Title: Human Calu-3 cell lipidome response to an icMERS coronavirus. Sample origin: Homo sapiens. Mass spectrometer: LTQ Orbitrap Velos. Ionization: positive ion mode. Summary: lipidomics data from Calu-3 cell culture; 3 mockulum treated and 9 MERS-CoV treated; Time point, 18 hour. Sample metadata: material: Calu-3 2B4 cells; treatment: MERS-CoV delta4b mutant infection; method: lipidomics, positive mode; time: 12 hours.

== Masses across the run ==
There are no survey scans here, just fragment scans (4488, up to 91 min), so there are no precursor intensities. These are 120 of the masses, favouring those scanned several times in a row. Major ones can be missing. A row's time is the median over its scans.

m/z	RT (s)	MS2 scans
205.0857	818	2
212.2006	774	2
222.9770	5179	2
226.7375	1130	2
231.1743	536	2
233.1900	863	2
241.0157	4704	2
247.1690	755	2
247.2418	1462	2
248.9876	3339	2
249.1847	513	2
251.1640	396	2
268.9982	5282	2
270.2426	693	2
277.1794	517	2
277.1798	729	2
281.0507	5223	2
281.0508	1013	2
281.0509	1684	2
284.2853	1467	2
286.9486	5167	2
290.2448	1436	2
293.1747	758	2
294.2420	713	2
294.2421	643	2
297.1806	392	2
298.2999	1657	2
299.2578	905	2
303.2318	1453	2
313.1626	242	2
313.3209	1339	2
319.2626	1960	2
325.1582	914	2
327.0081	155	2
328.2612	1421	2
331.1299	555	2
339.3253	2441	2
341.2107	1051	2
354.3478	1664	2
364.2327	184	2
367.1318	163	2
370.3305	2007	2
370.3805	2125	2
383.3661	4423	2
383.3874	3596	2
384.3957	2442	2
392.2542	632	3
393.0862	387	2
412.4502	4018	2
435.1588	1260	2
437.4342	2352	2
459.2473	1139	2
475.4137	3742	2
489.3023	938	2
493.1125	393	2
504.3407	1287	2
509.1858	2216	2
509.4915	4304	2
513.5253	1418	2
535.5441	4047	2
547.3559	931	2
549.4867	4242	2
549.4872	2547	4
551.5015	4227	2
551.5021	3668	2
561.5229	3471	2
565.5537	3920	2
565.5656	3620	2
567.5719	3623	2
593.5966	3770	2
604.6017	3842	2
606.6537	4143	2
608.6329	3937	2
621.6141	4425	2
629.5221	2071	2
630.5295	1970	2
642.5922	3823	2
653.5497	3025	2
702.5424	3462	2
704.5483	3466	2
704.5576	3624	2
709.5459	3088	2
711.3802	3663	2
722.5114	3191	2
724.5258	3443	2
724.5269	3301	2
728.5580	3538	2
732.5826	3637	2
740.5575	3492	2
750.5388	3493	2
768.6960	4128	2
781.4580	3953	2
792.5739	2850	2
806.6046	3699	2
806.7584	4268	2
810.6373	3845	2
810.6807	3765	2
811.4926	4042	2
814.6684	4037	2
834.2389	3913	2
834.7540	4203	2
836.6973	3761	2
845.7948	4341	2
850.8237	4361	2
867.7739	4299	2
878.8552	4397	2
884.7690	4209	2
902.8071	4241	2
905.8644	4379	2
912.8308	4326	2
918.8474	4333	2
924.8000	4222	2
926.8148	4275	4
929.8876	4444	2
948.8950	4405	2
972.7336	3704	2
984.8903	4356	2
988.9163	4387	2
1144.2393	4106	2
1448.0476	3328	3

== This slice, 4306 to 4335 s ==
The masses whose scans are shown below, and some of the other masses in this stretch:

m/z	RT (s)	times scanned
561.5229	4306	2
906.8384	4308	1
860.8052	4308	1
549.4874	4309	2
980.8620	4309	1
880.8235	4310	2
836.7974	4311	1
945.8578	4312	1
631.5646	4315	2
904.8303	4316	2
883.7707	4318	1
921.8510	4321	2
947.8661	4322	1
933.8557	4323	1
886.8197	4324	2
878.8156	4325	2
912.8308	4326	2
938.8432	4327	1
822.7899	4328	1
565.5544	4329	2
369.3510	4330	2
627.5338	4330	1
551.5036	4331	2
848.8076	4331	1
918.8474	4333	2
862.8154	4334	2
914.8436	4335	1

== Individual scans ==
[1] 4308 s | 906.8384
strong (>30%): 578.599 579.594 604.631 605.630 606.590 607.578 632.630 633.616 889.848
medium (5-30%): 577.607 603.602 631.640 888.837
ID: Ion formula probably C57H110NO6+. What was isolated is the M+2 isotope of that ion.

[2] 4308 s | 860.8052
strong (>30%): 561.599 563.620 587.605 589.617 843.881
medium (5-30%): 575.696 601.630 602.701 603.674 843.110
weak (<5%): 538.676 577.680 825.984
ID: Ion formula probably C55H106NO5+. A better scan would help confirm this.

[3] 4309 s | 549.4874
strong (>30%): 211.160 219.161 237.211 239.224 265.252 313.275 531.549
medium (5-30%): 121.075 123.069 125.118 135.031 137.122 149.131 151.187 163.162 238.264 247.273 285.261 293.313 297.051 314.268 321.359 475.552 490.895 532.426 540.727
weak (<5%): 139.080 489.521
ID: Ion formula probably C35H65O4+.

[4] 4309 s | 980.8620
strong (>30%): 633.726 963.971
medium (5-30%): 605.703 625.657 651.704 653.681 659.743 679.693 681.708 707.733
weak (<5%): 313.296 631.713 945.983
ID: Ion formula probably C63H114NO6+.

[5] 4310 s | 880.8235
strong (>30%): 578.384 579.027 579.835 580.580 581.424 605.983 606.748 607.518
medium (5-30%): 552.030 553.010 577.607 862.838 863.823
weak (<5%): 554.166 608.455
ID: Ion formula probably C55H108NO6+. What was isolated is the M+2 isotope of that ion.

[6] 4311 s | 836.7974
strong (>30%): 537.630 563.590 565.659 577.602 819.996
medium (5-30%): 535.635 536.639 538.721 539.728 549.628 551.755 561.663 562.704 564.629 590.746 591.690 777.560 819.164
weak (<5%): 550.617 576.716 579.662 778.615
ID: Ion formula probably C53H104NO5+. What was isolated is the M+2 isotope of that ion.

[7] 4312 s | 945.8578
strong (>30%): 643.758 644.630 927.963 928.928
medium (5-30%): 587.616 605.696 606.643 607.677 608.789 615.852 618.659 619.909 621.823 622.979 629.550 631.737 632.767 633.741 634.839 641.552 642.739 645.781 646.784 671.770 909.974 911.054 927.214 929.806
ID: Ion formula probably C59H113N2O6+. This ion alone may not settle the call.

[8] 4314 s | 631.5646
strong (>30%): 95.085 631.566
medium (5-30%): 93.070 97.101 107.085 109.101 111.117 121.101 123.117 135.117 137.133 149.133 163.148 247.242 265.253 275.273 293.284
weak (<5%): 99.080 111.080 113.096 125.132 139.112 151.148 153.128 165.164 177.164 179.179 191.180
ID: Ion formula C41H75O4+; adduct and structure open. Likely class: Glycerolipids.
Peak formulas, by exact mass: m/z 631.566 C41H75O4+ precursor | m/z 293.284 C20H37O+ | m/z 275.273 C20H35+ | m/z 265.253 C18H33O+ | m/z 247.242 C18H31+ | m/z 191.180 C14H23+ | m/z 179.179 C13H23+ | m/z 177.164 C13H21+ | m/z 165.164 C12H21+ | m/z 163.148 C12H19+ | m/z 153.128 C10H17O+ | m/z 151.148 C11H19+ | m/z 149.133 C11H17+ | m/z 139.112 C9H15O+ | m/z 137.133 C10H17+ | m/z 135.117 C10H15+ | m/z 125.132 C9H17+ | m/z 123.117 C9H15+ | m/z 121.101 C9H13+ | m/z 113.096 C7H13O+ | m/z 111.117 C8H15+ | m/z 111.080 C7H11O+ | m/z 109.101 C8H13+ | m/z 107.085 C8H11+ | m/z 99.080 C6H11O+ | m/z 97.101 C7H13+ | m/z 95.085 C7H11+ | m/z 93.070 C7H9+

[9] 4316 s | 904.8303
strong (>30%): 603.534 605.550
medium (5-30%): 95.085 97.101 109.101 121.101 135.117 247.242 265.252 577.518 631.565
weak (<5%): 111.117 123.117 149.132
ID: Level 3: TG 54:2 | C57H106O6 | [M+NH4]+.
Peak formulas, by exact mass: m/z 631.565 C41H75O4+ | m/z 605.550 C39H73O4+ | m/z 603.534 C39H71O4+ | m/z 577.518 C37H69O4+ | m/z 265.252 C18H33O+ | m/z 247.242 C18H31+ | m/z 135.117 C10H15+ | m/z 123.117 C9H15+ | m/z 121.101 C9H13+ | m/z 109.101 C8H13+ | m/z 97.101 C7H13+ | m/z 95.085 C7H11+

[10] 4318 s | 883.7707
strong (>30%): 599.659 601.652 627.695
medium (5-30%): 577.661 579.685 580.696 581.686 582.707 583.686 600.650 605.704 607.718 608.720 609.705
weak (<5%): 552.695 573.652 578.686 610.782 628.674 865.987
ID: Ion formula C55H104NaO6+; adduct and structure open. A better scan would help confirm this.

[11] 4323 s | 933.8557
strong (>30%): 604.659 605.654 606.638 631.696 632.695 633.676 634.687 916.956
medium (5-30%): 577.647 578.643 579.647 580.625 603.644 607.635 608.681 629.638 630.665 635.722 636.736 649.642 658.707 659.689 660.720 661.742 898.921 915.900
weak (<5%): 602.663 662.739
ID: Ion formula probably C58H113N2O6+. A better scan would help confirm this.
Peak formulas, by exact mass: m/z 634.687 C43H88NO+ | m/z 603.644 C42H83O+

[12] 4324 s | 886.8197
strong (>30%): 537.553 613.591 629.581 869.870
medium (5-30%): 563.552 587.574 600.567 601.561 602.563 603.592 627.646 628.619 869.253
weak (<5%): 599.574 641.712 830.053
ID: Ion formula probably C57H108NO5+. A better scan would help confirm this.

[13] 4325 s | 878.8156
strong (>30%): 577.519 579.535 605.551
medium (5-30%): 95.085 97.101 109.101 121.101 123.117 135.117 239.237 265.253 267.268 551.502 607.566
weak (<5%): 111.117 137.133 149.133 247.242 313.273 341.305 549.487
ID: Level 3: TG 52:1 | C55H104O6 | [M+NH4]+.
Peak formulas, by exact mass: m/z 607.566 C39H75O4+ | m/z 605.551 C39H73O4+ | m/z 579.535 C37H71O4+ | m/z 577.519 C37H69O4+ | m/z 551.502 C35H67O4+ | m/z 267.268 C18H35O+ | m/z 265.253 C18H33O+ | m/z 247.242 C18H31+ | m/z 239.237 C16H31O+ | m/z 137.133 C10H17+ | m/z 135.117 C10H15+ | m/z 123.117 C9H15+ | m/z 121.101 C9H13+ | m/z 111.117 C8H15+ | m/z 109.101 C8H13+ | m/z 97.101 C7H13+ | m/z 95.085 C7H11+

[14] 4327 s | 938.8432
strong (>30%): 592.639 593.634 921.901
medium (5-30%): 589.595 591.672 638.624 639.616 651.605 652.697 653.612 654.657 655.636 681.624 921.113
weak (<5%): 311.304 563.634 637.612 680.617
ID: Ion formula probably C61H110NO5+. What was isolated is the M+2 isotope of that ion.

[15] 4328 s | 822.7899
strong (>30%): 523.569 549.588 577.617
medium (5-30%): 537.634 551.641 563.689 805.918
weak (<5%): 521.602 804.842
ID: Ion formula probably C52H104NO5+.

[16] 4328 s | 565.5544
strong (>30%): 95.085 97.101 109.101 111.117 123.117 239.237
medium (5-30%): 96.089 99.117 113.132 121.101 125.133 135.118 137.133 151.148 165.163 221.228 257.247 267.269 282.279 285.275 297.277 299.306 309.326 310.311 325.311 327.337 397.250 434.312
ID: Ranked ion formulas (unconfirmed): C37H73O3+ 0.75. If right, neutral C37H72O3, [M+H]+. Under C37H73O3+: fragment formulas: 325.311 C21H41O2+, 267.269 C18H35O+, 257.247 C16H33O2+, 239.237 C16H31O+, 165.163 C12H21+, 151.148 C11H19+, 137.133 C10H17+, 125.133 C9H17+, 123.117 C9H15+, 121.101 C9H13+, 113.132 C8H17+, 111.117 C8H15+, 109.101 C8H13+, 99.117 C7H15+, 97.101 C7H13+, 95.085 C7H11+. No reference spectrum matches.

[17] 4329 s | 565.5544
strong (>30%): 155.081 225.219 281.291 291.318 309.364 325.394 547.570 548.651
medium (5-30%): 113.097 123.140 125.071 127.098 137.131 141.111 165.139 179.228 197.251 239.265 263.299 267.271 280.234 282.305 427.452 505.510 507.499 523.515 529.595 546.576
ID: By mass alone: 155.081 C7H11N2O2+. Formula: undetermined. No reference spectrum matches.

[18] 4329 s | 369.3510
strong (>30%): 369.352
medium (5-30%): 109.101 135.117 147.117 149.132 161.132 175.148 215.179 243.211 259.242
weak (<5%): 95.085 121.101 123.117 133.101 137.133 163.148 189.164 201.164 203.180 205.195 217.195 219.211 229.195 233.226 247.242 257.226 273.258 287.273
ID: Ion formula C27H45+; adduct and structure open.
Peak formulas, by exact mass: m/z 369.352 C27H45+ precursor | m/z 287.273 C21H35+ (C6H10 lost) | m/z 273.258 C20H33+ (C7H12 lost) | m/z 259.242 C19H31+ | m/z 257.226 C19H29+ | m/z 247.242 C18H31+ | m/z 243.211 C18H27+ | m/z 233.226 C17H29+ | m/z 229.195 C17H25+ | m/z 219.211 C16H27+ | m/z 217.195 C16H25+ | m/z 215.179 C16H23+ | m/z 205.195 C15H25+ | m/z 203.180 C15H23+ | m/z 201.164 C15H21+ | m/z 189.164 C14H21+ | m/z 175.148 C13H19+ | m/z 163.148 C12H19+ | m/z 161.132 C12H17+ | m/z 149.132 C11H17+ | m/z 147.117 C11H15+ | m/z 137.133 C10H17+ | m/z 135.117 C10H15+ | m/z 133.101 C10H13+ | m/z 123.117 C9H15+ | m/z 121.101 C9H13+ | m/z 109.101 C8H13+ | m/z 95.085 C7H11+

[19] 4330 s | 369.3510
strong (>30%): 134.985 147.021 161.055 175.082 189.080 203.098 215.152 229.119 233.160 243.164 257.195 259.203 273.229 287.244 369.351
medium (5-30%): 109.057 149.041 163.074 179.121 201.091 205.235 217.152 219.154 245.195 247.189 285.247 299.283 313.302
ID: Ion formula C27H45+; adduct and structure open. A better scan would help confirm this. Much of the strong signal is not assigned to this ion.

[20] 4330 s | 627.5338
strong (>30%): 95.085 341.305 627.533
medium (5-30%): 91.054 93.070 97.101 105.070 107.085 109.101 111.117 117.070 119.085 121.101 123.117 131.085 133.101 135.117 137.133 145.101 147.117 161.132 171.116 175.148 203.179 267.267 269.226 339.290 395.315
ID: Likely formula C41H72O5 ([M+H-H2O]+, ion C41H71O4+). Likely class: Glycerolipids.
Peak formulas, by exact mass: m/z 627.533 C41H71O4+ precursor | m/z 395.315 C24H43O4+ | m/z 341.305 C21H41O3+ | m/z 339.290 C21H39O3+ | m/z 269.226 C20H29+ | m/z 267.267 C18H35O+ | m/z 203.179 C15H23+ | m/z 175.148 C13H19+ | m/z 171.116 C13H15+ | m/z 161.132 C12H17+ | m/z 147.117 C11H15+ | m/z 145.101 C11H13+ | m/z 137.133 C10H17+ | m/z 135.117 C10H15+ | m/z 133.101 C10H13+ | m/z 131.085 C10H11+ | m/z 123.117 C9H15+ | m/z 121.101 C9H13+ | m/z 119.085 C9H11+ | m/z 117.070 C9H9+ | m/z 111.117 C8H15+ | m/z 109.101 C8H13+ | m/z 107.085 C8H11+ | m/z 105.070 C8H9+ | m/z 97.101 C7H13+ | m/z 95.085 C7H11+ | m/z 93.070 C7H9+ | m/z 91.054 C7H7+

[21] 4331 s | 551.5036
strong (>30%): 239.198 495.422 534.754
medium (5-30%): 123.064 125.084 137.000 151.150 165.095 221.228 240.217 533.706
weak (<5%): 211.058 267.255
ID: Ion formula probably C35H67O4+. A better scan would help confirm this.

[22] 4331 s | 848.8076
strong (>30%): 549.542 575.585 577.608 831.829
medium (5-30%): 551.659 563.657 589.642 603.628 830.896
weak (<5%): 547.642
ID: Ion formula probably C54H106NO5+. A better scan would help confirm this.

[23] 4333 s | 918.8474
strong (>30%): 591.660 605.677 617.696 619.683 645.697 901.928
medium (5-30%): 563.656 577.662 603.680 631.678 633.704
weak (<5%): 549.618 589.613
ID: Ion formula C58H112NO6+; adduct and structure open. A better scan would help confirm this.

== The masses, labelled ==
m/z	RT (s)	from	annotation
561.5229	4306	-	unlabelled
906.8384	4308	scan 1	perhaps an isotope peak of C57H110NO6+
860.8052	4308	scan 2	tentatively C55H106NO5+
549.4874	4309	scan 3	tentatively C35H65O4+
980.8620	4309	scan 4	tentatively C63H114NO6+
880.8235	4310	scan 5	perhaps an isotope peak of C55H108NO6+
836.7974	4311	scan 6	perhaps an isotope peak of C53H104NO5+
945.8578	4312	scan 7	tentatively C59H113N2O6+
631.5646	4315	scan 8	C41H75O4+
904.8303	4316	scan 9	TG 54:2, C57H106O6 [M+NH4]+
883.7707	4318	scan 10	probably C55H104NaO6+
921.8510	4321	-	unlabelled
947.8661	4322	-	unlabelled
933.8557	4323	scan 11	tentatively C58H113N2O6+
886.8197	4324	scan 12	tentatively C57H108NO5+
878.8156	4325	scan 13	TG 52:1, C55H104O6 [M+NH4]+
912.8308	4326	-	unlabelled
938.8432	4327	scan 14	perhaps an isotope peak of C61H110NO5+
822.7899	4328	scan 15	tentatively C52H104NO5+
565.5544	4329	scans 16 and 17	unlabelled
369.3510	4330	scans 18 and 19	C27H45+
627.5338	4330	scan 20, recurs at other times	probably C41H72O5 [M+H-H2O]+ (perhaps background, or a peak's tail)
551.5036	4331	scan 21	tentatively C35H67O4+
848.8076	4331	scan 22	tentatively C54H106NO5+
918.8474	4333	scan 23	probably C58H112NO6+
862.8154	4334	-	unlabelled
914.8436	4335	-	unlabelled